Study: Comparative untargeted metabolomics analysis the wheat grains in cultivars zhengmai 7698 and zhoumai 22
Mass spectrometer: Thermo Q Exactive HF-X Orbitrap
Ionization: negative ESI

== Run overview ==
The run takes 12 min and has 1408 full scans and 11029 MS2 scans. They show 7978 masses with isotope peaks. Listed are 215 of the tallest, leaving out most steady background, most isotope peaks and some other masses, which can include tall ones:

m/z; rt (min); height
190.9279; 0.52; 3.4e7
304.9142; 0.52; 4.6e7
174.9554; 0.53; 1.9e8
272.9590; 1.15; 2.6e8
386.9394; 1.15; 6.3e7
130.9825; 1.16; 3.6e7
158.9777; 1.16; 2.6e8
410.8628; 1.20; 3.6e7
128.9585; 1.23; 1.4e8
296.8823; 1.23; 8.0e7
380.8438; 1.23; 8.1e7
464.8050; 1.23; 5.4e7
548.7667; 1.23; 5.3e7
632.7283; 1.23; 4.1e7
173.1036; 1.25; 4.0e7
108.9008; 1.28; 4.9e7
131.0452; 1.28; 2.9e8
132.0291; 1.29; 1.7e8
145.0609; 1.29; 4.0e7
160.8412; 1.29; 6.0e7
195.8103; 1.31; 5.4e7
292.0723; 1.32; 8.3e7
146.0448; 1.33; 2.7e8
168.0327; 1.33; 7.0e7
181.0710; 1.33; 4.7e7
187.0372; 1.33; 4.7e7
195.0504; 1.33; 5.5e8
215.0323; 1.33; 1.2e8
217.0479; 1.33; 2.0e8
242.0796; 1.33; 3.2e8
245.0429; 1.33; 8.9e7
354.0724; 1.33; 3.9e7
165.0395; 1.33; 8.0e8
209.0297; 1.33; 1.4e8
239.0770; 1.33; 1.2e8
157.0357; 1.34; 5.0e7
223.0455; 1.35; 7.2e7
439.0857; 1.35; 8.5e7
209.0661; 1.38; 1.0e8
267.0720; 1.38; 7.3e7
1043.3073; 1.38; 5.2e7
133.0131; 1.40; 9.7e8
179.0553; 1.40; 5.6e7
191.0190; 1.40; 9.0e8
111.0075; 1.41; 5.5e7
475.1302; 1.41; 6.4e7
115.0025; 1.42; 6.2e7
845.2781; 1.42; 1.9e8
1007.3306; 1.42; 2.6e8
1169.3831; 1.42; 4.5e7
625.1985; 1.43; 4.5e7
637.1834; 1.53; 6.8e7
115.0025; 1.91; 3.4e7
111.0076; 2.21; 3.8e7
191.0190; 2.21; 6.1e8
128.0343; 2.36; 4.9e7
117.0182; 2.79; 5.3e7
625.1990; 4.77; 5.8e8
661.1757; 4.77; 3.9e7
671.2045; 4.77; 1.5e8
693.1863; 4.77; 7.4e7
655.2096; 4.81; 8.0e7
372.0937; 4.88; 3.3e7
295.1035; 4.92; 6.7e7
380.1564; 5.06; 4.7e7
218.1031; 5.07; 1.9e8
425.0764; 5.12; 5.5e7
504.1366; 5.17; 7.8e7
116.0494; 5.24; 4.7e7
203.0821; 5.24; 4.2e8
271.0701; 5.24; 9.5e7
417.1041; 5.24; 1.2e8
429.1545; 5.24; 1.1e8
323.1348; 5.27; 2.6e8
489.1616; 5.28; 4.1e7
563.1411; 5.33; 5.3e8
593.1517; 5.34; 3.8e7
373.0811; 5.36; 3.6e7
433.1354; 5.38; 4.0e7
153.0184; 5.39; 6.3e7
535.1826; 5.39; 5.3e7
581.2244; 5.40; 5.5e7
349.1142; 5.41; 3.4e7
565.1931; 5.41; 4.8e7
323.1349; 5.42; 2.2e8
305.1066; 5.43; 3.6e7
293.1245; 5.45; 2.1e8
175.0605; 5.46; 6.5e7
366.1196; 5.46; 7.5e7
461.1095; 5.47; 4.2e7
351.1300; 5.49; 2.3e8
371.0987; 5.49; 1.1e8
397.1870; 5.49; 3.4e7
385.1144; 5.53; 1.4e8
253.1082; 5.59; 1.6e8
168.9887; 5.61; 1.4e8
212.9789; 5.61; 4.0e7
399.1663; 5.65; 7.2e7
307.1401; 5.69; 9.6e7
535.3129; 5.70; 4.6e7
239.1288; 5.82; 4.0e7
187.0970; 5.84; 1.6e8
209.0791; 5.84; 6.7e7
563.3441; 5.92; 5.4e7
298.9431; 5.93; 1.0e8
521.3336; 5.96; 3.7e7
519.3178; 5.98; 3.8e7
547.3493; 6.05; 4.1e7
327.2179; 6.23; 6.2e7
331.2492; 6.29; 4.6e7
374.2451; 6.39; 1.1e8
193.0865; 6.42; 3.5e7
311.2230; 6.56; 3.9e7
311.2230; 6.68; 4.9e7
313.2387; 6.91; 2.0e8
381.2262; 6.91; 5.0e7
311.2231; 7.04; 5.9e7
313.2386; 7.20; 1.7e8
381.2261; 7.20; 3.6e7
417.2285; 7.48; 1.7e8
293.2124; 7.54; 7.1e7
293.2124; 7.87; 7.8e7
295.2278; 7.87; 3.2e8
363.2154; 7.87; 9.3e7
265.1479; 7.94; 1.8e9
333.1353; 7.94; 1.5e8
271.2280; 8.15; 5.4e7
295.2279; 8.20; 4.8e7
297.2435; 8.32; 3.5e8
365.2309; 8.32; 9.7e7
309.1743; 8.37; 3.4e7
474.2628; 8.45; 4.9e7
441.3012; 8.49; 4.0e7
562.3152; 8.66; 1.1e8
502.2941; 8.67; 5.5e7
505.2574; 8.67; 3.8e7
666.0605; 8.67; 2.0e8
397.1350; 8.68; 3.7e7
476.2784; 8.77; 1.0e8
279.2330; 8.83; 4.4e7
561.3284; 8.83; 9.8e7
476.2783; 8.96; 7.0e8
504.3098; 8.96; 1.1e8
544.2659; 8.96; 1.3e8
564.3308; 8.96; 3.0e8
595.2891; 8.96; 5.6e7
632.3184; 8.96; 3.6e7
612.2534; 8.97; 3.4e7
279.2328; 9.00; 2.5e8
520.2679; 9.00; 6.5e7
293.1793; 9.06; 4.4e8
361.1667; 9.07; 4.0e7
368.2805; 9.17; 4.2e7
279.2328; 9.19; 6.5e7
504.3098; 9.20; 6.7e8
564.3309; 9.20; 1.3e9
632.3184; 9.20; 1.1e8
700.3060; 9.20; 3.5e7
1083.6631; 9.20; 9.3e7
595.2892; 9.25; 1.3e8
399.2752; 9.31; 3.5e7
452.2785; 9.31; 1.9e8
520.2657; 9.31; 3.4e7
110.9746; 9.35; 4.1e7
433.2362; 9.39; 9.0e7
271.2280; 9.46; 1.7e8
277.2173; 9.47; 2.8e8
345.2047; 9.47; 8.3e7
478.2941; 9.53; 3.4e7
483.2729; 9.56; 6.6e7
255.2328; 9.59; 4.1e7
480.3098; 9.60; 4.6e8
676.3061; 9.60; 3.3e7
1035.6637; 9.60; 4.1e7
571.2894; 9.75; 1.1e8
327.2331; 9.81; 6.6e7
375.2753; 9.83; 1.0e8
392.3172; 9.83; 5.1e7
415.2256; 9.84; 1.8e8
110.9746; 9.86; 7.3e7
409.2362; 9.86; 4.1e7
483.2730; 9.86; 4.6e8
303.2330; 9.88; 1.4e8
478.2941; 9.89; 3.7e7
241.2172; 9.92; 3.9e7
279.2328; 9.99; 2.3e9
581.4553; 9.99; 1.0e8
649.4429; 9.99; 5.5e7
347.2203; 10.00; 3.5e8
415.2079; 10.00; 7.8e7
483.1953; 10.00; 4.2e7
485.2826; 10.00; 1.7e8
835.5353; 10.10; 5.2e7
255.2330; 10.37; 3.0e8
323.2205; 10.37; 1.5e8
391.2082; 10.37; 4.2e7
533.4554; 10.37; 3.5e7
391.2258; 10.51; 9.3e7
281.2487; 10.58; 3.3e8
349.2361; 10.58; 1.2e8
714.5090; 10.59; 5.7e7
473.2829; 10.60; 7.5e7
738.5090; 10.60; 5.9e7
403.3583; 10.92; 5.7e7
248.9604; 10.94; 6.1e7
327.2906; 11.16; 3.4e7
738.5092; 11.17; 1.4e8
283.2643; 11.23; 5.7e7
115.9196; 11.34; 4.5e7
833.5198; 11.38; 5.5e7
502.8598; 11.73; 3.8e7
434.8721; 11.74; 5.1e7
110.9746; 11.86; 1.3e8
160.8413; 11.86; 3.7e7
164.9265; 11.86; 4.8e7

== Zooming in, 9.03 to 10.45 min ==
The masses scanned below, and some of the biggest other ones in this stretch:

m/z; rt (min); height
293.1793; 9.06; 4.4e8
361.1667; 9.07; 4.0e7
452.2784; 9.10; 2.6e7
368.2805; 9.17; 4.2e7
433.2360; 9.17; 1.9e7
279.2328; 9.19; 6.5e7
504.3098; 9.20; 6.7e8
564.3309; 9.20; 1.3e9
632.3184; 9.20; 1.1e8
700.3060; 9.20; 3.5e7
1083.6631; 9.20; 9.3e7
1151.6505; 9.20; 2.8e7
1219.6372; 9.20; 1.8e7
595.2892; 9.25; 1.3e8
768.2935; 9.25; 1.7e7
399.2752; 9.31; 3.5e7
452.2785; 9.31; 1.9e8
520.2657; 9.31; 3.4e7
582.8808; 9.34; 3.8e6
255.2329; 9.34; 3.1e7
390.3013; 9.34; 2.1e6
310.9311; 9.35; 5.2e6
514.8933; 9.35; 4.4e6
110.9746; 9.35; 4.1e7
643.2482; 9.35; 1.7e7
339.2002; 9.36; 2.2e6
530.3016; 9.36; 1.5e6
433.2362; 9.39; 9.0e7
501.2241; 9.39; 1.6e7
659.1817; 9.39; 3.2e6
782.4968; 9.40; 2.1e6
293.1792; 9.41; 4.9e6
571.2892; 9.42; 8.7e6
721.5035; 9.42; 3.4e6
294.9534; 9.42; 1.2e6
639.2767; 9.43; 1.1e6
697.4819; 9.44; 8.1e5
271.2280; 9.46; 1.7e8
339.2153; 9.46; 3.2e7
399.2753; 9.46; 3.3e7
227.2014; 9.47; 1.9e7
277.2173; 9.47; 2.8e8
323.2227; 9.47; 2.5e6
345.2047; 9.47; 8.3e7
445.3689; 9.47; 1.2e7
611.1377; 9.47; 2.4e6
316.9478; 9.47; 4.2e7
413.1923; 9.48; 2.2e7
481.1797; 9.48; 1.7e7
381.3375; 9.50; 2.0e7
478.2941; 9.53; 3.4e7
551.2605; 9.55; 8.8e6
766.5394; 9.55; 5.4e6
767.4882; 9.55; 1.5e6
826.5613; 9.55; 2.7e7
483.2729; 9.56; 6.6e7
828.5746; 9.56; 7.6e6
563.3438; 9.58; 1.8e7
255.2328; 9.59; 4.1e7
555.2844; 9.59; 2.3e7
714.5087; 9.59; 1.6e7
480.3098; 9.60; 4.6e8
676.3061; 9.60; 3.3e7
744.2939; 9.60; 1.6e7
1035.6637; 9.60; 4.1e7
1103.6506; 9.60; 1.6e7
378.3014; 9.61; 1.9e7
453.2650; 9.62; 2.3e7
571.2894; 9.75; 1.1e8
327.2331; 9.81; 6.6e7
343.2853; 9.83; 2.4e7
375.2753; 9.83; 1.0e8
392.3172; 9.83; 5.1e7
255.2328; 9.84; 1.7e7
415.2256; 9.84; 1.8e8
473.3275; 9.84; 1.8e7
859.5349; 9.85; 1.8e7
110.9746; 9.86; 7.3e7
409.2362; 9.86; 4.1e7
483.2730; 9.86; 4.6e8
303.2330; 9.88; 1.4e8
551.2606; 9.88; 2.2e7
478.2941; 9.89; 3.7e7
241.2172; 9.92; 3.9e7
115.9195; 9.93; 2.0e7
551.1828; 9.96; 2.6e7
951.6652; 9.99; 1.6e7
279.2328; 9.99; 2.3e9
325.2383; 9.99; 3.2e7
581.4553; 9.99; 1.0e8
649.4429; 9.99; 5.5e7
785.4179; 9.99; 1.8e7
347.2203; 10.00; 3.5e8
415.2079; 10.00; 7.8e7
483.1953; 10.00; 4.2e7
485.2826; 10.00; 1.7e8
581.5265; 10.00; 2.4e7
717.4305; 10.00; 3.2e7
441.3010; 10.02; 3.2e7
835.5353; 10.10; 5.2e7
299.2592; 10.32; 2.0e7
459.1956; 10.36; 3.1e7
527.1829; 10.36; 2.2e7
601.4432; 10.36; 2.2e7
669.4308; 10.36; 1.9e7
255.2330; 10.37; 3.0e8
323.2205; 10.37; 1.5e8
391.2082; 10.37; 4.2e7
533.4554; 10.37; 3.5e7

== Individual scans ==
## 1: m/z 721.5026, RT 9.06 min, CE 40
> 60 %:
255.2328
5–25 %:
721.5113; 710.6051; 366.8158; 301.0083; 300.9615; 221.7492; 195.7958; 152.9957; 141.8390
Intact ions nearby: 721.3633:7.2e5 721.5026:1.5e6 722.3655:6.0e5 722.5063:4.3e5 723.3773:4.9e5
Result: Ion formula C38H74O10P-; adduct and structure open. A better scan would help confirm this.

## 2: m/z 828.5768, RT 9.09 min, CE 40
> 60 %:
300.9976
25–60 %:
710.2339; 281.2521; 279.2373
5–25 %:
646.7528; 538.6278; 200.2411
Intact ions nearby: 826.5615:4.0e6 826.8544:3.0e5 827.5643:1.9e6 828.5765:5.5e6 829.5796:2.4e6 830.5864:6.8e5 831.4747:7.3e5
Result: Tentative composition C45H83NO10P-. Some main peaks are unassigned, so the spectrum may be mixed.

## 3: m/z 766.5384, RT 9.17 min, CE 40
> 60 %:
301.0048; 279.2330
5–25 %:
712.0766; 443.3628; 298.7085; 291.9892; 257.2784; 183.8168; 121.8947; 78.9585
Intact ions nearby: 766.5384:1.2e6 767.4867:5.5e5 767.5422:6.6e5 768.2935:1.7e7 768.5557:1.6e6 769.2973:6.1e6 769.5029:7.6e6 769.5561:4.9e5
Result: Tentative composition C43H77NO8P-.

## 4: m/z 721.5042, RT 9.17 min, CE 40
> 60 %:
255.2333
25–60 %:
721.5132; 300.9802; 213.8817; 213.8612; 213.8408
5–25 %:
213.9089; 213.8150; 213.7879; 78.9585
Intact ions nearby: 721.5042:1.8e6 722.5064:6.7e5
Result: Ion formula C38H74O10P-; adduct and structure open. A better scan would help confirm this. Some main peaks are unassigned, so the spectrum may be mixed.

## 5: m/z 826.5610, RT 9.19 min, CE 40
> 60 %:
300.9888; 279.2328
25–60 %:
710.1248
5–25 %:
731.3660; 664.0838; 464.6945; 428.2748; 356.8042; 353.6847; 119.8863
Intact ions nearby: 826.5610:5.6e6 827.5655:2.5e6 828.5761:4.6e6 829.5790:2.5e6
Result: Tentative composition C45H81NO10P-. A better scan would help confirm this.

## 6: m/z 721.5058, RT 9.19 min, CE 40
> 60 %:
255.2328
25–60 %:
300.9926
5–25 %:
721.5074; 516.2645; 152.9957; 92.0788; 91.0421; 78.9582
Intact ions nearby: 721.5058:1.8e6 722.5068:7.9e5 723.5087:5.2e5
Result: Ion formula C38H74O10P-; adduct and structure open. A better scan would help confirm this.

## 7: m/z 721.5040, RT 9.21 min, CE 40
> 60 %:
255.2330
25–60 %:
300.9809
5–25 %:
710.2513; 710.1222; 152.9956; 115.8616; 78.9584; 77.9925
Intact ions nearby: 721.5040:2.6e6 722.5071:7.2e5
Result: Ion formula C38H74O10P-; adduct and structure open. A better scan would help confirm this.

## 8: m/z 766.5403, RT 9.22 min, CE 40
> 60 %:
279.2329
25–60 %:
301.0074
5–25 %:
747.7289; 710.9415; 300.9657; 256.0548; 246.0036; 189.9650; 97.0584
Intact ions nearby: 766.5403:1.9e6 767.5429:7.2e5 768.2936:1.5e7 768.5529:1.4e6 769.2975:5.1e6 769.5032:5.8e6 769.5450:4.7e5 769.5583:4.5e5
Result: Tentative composition C43H77NO8P-.

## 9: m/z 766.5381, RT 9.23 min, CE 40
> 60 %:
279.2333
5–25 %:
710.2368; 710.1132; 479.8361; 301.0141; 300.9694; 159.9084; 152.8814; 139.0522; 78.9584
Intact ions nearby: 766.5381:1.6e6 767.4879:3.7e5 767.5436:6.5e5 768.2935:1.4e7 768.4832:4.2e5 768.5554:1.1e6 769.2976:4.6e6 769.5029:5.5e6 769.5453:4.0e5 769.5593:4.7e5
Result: Tentative composition C43H77NO8P-.

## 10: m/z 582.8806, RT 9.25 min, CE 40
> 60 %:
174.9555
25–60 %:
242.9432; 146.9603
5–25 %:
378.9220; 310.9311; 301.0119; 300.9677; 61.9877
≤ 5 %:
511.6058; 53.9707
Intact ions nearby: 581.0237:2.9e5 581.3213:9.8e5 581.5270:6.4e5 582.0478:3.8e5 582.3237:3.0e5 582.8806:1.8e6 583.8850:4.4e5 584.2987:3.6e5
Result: Likely inorganic or metal-containing ion. Estimated probability 0.80.

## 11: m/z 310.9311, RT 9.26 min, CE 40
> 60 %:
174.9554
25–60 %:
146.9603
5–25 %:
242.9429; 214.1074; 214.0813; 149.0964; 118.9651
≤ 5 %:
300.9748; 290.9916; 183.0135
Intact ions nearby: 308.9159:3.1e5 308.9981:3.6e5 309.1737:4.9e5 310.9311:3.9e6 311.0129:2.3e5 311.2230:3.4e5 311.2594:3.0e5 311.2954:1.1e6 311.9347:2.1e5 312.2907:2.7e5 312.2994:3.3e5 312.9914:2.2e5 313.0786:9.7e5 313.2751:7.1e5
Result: Likely inorganic or metal-containing ion. Estimated probability 0.80.

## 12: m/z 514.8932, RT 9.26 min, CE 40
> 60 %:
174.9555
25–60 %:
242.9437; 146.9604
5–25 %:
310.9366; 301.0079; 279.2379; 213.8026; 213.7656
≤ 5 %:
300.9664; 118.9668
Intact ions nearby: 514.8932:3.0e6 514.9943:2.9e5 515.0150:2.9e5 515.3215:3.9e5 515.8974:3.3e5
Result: Likely inorganic or metal-containing ion. A better scan would help confirm this. Estimated probability 0.78.

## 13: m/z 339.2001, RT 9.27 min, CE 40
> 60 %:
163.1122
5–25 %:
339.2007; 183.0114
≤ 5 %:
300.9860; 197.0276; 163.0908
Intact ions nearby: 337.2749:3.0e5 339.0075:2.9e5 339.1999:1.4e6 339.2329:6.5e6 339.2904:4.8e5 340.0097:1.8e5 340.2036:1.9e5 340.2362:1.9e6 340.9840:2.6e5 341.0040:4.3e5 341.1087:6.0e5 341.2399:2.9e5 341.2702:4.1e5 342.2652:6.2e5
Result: C19H31O3S-; most likely C19H32O3S as [M-H]-. No structure assigned. Estimated probability 0.84. Class: Benzene and substituted derivatives. The spectrum may be mixed.
Peak formulas, by exact mass:
  m/z 163.1122 C11H15O-
  m/z 183.0114 C8H7O3S-
  m/z 339.2007 precursor
Candidates for C19H32O3S [M-H]-, with the chance of each:
  4-tridecylbenzenesulfonic acid, CCCCCCCCCCCCCc1ccc(S(=O)(=O)O)cc1 (0.06)
  4-tridecan-3-ylbenzenesulfonic acid, CCCCCCCCCCC(CC)c1ccc(S(=O)(=O)O)cc1 (0.04)
  2-tridecylbenzenesulfonic acid, CCCCCCCCCCCCCc1ccccc1S(=O)(=O)O (0.03)
  not listed (0.87)

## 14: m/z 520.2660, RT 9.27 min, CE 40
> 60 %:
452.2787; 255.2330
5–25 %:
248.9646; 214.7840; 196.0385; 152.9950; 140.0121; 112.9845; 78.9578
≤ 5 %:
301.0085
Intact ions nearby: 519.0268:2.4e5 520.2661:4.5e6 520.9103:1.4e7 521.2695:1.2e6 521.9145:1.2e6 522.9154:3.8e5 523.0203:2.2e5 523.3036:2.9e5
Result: Ion formula C22H44NNaO9P-; adduct and structure open. Another ion of the same compound would help confirm this. The spectrum may be mixed.

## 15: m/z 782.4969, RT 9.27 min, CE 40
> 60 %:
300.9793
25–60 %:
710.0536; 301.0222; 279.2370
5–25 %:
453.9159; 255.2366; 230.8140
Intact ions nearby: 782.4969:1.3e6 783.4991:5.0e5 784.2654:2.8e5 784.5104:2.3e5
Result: Tentative composition C42H73NO10P-. A better scan would help confirm this.

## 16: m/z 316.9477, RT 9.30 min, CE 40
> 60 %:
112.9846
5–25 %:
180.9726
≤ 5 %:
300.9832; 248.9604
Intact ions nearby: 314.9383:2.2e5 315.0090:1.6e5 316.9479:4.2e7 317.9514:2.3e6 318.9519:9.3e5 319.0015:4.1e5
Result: Likely salt cluster ion: C5HO6F6Na2-. Estimated probability 0.95.

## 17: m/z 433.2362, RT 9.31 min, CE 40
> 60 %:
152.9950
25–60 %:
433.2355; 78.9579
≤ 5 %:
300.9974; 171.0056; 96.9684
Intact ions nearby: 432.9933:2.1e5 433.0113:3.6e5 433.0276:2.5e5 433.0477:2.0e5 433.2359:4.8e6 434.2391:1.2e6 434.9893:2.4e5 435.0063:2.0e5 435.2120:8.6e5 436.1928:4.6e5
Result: C21H38O7P-; most likely C21H39O7P as [M-H]-. No structure assigned. Estimated probability 1.00. Class: Glycerophospholipids.
Peak formulas, by exact mass:
  m/z 78.9579 O3P-
  m/z 96.9684 H2O4P-
  m/z 152.9950 C3H6O5P-
  m/z 433.2355 precursor

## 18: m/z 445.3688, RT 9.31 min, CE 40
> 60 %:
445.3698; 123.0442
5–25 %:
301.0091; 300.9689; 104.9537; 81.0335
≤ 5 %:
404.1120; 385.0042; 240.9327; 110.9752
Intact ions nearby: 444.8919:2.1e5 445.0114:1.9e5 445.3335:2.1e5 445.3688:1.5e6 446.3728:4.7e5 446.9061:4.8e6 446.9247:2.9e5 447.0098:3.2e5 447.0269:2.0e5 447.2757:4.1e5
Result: Formula candidates: C29H49O3-, score 0.83. The first would be C29H50O3 as [M-H]-. If C29H49O3-: assigned ions: 123.0442 C7H7O2-, 81.0335 C5H5O-. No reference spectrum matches.

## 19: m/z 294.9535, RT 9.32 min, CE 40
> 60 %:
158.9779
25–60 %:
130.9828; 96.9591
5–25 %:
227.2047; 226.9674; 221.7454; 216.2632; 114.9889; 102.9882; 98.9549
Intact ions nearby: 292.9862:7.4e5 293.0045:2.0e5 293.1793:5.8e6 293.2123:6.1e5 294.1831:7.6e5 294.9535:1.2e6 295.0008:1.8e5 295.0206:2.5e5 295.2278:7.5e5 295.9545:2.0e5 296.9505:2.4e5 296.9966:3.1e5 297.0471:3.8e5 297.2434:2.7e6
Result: Likely inorganic or metal-containing ion. Estimated probability 0.80.

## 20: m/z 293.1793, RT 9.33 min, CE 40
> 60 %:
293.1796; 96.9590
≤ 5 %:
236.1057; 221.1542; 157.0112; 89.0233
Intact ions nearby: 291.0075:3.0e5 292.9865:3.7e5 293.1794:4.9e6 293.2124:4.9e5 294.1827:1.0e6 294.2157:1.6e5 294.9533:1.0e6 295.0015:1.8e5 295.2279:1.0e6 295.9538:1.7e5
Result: Formula candidates: C14H29O4S-, score 0.77. The first would be C14H30O4S as [M-H]-. If C14H29O4S-: assigned ions: 96.9590 HO4S-, 89.0233 C3H5O3-. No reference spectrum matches.

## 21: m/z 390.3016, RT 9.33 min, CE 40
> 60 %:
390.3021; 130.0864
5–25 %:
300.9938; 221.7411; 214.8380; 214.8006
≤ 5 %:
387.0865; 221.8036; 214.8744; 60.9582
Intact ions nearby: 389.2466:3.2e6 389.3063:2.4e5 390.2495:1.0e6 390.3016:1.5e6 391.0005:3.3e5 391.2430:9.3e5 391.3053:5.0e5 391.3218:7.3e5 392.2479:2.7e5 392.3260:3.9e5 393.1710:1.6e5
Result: Formula candidates: C24H40NO3-, score 0.39. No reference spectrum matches.

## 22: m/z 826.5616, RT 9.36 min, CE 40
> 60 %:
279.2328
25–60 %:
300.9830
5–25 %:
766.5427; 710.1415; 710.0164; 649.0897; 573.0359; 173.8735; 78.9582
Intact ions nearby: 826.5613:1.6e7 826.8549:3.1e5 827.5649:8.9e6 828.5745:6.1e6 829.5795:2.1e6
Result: Tentative composition C45H81NO10P-.

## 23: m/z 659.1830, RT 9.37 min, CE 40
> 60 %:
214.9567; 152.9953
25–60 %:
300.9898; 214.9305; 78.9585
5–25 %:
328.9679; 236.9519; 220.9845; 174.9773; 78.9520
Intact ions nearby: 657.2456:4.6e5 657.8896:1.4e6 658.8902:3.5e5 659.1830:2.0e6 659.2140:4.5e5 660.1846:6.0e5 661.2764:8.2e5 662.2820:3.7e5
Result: Formula candidates: C23H40N4O12PS2-, score 0.18. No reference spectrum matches.

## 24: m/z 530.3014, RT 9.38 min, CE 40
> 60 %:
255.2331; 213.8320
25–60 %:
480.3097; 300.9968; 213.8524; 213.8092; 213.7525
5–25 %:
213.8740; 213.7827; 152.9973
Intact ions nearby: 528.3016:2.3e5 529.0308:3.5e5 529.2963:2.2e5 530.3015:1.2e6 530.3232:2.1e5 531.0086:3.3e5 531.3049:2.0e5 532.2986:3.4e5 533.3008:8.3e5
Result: Ion formula C24H50ClNO7P-; adduct and structure open. A better scan would help confirm this. Some main peaks are unassigned, so the spectrum may be mixed.

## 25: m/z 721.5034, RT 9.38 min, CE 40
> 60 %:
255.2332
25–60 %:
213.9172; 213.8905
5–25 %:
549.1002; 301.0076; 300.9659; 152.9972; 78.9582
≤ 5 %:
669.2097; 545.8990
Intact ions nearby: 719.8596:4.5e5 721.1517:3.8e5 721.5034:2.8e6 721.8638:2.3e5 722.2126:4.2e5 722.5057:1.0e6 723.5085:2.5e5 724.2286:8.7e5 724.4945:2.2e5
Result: Ion formula C38H74O10P-; adduct and structure open. A better scan would help confirm this.

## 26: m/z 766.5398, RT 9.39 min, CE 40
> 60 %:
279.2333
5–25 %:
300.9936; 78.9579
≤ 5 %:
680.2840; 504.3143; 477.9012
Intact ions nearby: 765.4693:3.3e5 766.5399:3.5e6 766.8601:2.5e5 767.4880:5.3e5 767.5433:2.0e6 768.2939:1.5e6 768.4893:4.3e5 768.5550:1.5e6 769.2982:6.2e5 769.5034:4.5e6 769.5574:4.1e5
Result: Tentative composition C43H77NO8P-.

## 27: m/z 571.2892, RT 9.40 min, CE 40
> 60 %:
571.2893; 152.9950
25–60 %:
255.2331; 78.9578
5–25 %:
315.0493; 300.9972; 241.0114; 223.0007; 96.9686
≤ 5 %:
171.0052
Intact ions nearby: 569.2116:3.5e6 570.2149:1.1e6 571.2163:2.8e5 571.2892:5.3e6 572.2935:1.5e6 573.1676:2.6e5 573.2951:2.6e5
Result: LPI 16:0, C25H49O12P, [M-H]- (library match). Branching and the place of the chain on the backbone are not determined. Belongs to lysophosphatidylinositol.
Peak formulas, by exact mass:
  m/z 78.9578 O3P-
  m/z 96.9686 H2O4P-
  m/z 152.9950 C3H6O5P-
  m/z 571.2893 precursor

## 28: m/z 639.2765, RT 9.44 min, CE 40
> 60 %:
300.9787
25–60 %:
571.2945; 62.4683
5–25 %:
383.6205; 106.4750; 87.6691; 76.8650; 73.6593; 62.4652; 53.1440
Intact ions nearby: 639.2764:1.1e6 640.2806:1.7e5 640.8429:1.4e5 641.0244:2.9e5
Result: Appears at about the same time as scan 27, and together they fit one molecule, C25H49O12P, as [M-H]- there and [M-H+HCOONa]- here. The ion is then C26H49NaO14P-.

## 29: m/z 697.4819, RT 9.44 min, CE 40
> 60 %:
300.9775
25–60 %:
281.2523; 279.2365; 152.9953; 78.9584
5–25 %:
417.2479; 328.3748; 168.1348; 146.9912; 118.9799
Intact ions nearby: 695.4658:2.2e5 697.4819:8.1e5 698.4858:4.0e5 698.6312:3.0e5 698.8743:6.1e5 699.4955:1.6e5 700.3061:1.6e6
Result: Ion formula C39H70O8P-; adduct and structure open. Some main peaks are unassigned, so the spectrum may be mixed.

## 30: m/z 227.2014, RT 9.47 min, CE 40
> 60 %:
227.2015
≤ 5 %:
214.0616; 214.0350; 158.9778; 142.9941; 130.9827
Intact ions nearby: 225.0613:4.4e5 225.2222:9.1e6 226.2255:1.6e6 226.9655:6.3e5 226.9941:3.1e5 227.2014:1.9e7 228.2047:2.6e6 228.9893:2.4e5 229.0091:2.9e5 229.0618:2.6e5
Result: Tentative composition C14H27O2-.

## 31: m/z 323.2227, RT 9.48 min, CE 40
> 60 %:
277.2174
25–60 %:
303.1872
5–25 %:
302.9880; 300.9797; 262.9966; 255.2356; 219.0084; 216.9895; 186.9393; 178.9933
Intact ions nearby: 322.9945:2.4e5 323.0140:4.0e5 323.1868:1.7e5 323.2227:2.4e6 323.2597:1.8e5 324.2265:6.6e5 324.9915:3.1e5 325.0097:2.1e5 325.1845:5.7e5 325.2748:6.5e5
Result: Tentative composition C19H31O4-. A better scan would help confirm this.

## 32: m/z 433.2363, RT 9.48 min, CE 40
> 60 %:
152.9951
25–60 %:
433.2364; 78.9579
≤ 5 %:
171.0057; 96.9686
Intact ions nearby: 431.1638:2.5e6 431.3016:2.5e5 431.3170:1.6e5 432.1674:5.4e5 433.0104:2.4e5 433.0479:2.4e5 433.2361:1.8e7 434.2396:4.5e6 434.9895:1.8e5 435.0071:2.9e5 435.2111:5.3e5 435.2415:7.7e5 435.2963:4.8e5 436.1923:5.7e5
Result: C21H38O7P-; most likely C21H39O7P as [M-H]-. No structure assigned. Estimated probability 1.00.
Peak formulas, by exact mass:
  m/z 78.9579 O3P-
  m/z 152.9951 C3H6O5P-
  m/z 433.2364 precursor

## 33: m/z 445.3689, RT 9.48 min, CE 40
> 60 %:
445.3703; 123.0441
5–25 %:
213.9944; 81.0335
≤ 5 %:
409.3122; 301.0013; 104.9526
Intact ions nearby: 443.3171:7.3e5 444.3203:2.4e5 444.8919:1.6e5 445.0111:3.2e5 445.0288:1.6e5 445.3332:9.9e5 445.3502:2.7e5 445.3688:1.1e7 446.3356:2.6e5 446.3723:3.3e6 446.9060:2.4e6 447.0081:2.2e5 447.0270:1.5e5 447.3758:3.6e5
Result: Formula candidates: C29H49O3-, score 0.72. The first would be C29H50O3 as [M-H]-. If C29H49O3-: assigned product ions: 123.0441 C7H7O2-, 81.0335 C5H5O-. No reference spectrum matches.

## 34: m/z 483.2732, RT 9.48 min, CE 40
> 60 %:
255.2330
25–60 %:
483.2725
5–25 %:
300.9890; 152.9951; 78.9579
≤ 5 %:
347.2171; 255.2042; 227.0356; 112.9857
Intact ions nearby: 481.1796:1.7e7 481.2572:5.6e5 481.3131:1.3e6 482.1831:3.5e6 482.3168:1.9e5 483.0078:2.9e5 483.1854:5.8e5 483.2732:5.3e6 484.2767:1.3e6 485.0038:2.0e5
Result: [M-H]- of LPG 16:0, C22H45O9P; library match, given at the level the spectrum supports.
Peak formulas, by exact mass:
  m/z 78.9579 O3P-
  m/z 152.9951 C3H6O5P-
  m/z 483.2725 precursor

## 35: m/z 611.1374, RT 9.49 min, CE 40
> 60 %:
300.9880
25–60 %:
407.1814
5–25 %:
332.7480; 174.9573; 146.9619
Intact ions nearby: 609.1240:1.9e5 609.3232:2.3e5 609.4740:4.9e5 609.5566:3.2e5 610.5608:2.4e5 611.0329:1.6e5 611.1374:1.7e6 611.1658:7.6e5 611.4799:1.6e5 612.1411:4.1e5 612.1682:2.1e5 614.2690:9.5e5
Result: Formula candidates: C17H33N4O16P2-, score 0.12. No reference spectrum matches.

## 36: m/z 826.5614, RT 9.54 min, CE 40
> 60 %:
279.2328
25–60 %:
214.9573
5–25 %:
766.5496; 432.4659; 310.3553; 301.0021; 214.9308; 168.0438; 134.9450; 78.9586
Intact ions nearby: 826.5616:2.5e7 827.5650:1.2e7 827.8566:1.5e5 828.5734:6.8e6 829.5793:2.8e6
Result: Ion formula C45H81NO10P-; adduct and structure open.

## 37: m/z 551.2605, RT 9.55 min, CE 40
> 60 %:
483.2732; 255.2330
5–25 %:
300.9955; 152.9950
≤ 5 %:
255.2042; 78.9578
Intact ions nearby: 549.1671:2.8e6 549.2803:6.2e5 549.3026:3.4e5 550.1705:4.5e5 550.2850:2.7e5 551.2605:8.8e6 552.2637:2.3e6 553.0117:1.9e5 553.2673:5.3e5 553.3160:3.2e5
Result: Elutes with scan 34, and together they fit one molecule, C22H45O9P, as [M-H]- there and [M-H+HCOONa]- here. That would make the ion C23H45NaO11P-.

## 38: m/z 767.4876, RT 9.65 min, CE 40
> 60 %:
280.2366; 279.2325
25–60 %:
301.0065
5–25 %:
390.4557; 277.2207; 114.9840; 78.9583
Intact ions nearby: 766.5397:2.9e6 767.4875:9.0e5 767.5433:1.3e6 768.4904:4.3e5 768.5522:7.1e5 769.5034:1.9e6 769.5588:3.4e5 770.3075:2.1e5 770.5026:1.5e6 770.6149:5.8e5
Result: Ion formula C42H72O10P-; adduct and structure open. The spectrum may be mixed.

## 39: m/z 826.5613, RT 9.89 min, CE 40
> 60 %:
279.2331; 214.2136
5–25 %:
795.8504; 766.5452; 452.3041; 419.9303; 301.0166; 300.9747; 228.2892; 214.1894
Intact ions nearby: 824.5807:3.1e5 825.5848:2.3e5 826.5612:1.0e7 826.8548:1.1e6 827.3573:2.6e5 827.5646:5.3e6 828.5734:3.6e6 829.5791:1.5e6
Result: Tentative composition C45H81NO10P-.

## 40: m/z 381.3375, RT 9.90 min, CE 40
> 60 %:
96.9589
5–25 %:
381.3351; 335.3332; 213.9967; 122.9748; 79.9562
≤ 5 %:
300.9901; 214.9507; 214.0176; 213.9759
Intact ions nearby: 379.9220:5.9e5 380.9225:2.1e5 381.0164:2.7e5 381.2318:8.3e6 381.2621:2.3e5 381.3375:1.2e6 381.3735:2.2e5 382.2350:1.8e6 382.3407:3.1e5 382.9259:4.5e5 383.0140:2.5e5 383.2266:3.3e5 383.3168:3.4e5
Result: Tentative composition C24H45O3-. A better scan would help confirm this. The spectrum may be mixed.

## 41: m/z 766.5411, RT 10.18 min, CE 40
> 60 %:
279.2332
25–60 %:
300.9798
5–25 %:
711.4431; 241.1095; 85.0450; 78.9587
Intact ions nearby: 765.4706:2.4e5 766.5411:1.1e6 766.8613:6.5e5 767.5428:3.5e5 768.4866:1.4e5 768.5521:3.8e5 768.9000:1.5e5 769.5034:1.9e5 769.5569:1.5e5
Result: Tentative composition C43H77NO8P-. A better scan would help confirm this.

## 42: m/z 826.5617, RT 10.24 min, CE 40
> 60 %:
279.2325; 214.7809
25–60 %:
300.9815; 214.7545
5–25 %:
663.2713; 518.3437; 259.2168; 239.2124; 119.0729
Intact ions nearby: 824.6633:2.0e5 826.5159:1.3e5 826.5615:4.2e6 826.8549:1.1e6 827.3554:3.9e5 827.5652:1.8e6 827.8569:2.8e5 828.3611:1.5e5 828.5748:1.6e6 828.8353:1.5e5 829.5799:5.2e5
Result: Tentative composition C45H81NO10P-. Some main peaks are unassigned, so the spectrum may be mixed.

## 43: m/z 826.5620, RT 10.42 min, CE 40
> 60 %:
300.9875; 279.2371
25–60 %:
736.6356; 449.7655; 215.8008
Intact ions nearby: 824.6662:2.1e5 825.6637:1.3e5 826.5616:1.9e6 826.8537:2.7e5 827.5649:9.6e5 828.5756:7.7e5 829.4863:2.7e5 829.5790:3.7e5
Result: Tentative composition C45H81NO10P-. Some main peaks are unassigned, so the spectrum may be mixed.

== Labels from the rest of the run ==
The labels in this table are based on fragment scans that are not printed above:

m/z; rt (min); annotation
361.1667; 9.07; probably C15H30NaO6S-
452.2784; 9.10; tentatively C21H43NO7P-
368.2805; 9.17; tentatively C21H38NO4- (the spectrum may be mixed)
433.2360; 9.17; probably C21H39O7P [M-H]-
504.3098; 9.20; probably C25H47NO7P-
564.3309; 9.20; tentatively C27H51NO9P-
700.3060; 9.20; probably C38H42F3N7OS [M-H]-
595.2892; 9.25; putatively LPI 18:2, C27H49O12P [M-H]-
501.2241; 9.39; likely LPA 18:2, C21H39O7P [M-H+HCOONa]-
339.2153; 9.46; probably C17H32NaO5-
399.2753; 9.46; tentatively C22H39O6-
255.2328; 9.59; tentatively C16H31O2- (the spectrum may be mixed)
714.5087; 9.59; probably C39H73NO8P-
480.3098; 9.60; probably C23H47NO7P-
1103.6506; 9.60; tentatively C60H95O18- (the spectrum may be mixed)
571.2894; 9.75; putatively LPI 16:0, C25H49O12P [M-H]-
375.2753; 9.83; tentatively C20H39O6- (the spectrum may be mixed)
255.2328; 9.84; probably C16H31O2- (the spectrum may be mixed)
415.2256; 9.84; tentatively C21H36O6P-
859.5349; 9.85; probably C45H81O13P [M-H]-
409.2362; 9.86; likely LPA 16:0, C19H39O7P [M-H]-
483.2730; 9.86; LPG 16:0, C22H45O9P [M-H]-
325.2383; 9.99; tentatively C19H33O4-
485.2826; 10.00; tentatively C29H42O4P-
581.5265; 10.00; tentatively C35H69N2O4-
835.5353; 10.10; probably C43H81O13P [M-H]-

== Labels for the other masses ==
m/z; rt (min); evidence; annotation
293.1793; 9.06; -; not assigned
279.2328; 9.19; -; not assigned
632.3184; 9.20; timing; probably [M-H+HCOONa]- of the molecule that gives 564.3309 (tentatively C27H52NO9P)
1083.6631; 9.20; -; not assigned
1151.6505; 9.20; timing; probably [2M+Na-2H]- of the molecule that gives 564.3309 (tentatively C27H52NO9P)
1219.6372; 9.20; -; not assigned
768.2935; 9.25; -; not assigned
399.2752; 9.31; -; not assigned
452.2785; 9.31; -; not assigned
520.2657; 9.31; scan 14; probably C22H44NNaO9P- (the spectrum may be mixed)
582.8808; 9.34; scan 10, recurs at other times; probably an inorganic or metal-containing ion (perhaps background, or a peak's tail)
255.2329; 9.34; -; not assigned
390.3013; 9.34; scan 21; not assigned
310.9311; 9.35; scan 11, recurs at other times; probably an inorganic or metal-containing ion (perhaps background, or a peak's tail)
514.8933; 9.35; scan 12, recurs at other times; probably an inorganic or metal-containing ion (perhaps background, or a peak's tail)
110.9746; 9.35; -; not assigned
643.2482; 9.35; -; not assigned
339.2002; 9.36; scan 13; probably C19H32O3S [M-H]- (the spectrum may be mixed)
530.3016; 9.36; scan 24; probably C24H50ClNO7P- (the spectrum may be mixed)
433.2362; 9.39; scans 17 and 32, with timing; probably [M-H]- of the molecule that gives 501.2241 (likely LPA 18:2)
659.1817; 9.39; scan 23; not assigned
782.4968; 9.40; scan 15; tentatively C42H73NO10P-
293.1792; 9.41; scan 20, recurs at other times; not assigned (perhaps background, or a peak's tail)
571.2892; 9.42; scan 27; putatively LPI 16:0, C25H49O12P [M-H]-
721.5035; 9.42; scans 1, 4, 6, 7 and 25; probably C38H74O10P-
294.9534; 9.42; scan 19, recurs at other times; probably an inorganic or metal-containing ion (perhaps background, or a peak's tail)
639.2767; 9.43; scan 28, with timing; probably [M-H+HCOONa]- of the molecule that gives 571.2892 (putatively LPI 16:0)
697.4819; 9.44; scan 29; probably C39H70O8P- (the spectrum may be mixed)
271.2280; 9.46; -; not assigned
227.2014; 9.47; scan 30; tentatively C14H27O2-
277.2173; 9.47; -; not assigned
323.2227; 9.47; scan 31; tentatively C19H31O4-
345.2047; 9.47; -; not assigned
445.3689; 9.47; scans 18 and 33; not assigned
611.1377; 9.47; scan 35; not assigned
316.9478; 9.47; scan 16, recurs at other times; probably a salt cluster ion (perhaps background, or a peak's tail)
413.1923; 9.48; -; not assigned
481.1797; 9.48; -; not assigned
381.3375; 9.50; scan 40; tentatively C24H45O3- (the spectrum may be mixed)
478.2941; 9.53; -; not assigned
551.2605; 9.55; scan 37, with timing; probably [M-H+HCOONa]- of the molecule that gives 483.2729 (putatively LPG 16:0)
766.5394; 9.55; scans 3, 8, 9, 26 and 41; tentatively C43H77NO8P-
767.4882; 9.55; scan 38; probably C42H72O10P- (the spectrum may be mixed)
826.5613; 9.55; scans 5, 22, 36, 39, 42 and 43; tentatively C45H81NO10P-
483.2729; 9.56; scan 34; putatively LPG 16:0, C22H45O9P [M-H]-
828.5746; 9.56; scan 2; tentatively C45H83NO10P- (the spectrum may be mixed)
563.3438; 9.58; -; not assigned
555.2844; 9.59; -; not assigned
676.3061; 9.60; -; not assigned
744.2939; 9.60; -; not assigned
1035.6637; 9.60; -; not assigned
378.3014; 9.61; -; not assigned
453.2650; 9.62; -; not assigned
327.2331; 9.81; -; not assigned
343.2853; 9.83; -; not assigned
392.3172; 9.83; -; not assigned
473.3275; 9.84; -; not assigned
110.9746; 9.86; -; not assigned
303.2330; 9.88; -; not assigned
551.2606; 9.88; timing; probably [M-H+HCOONa]- of the molecule that gives 483.2730 (LPG 16:0)
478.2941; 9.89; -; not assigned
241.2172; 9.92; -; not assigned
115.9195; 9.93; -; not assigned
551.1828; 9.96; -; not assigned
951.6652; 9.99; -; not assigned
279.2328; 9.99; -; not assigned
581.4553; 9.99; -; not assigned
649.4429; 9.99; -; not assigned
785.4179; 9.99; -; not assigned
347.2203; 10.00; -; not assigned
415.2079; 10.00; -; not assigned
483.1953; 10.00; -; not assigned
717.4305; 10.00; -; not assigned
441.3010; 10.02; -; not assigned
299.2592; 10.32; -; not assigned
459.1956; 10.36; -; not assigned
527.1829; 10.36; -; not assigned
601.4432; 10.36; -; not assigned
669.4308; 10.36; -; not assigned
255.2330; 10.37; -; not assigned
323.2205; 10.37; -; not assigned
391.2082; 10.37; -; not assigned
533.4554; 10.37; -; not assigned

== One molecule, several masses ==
- At 9.20 min, 3 masses probably come from one molecule, C27H52NO9P: 564.3309 [M-H]-, 632.3184 [M-H+HCOONa]- and 1151.6505 [2M+Na-2H]-.
- At 9.39 min, 2 masses probably come from one molecule, likely LPA 18:2 (C21H39O7P): 501.2241 [M-H+HCOONa]- and 433.2362 [M-H]-.
- At 9.42 min, 2 masses probably come from one molecule, putatively LPI 16:0 (C25H49O12P): 571.2892 [M-H]- and 639.2767 [M-H+HCOONa]-.
- At 9.56 min, 2 masses probably come from one molecule, putatively LPG 16:0 (C22H45O9P): 483.2729 [M-H]- and 551.2605 [M-H+HCOONa]-.
- At 9.86 min, 2 masses probably come from one molecule, LPG 16:0 (C22H45O9P): 483.2730 [M-H]- and 551.2606 [M-H+HCOONa]-.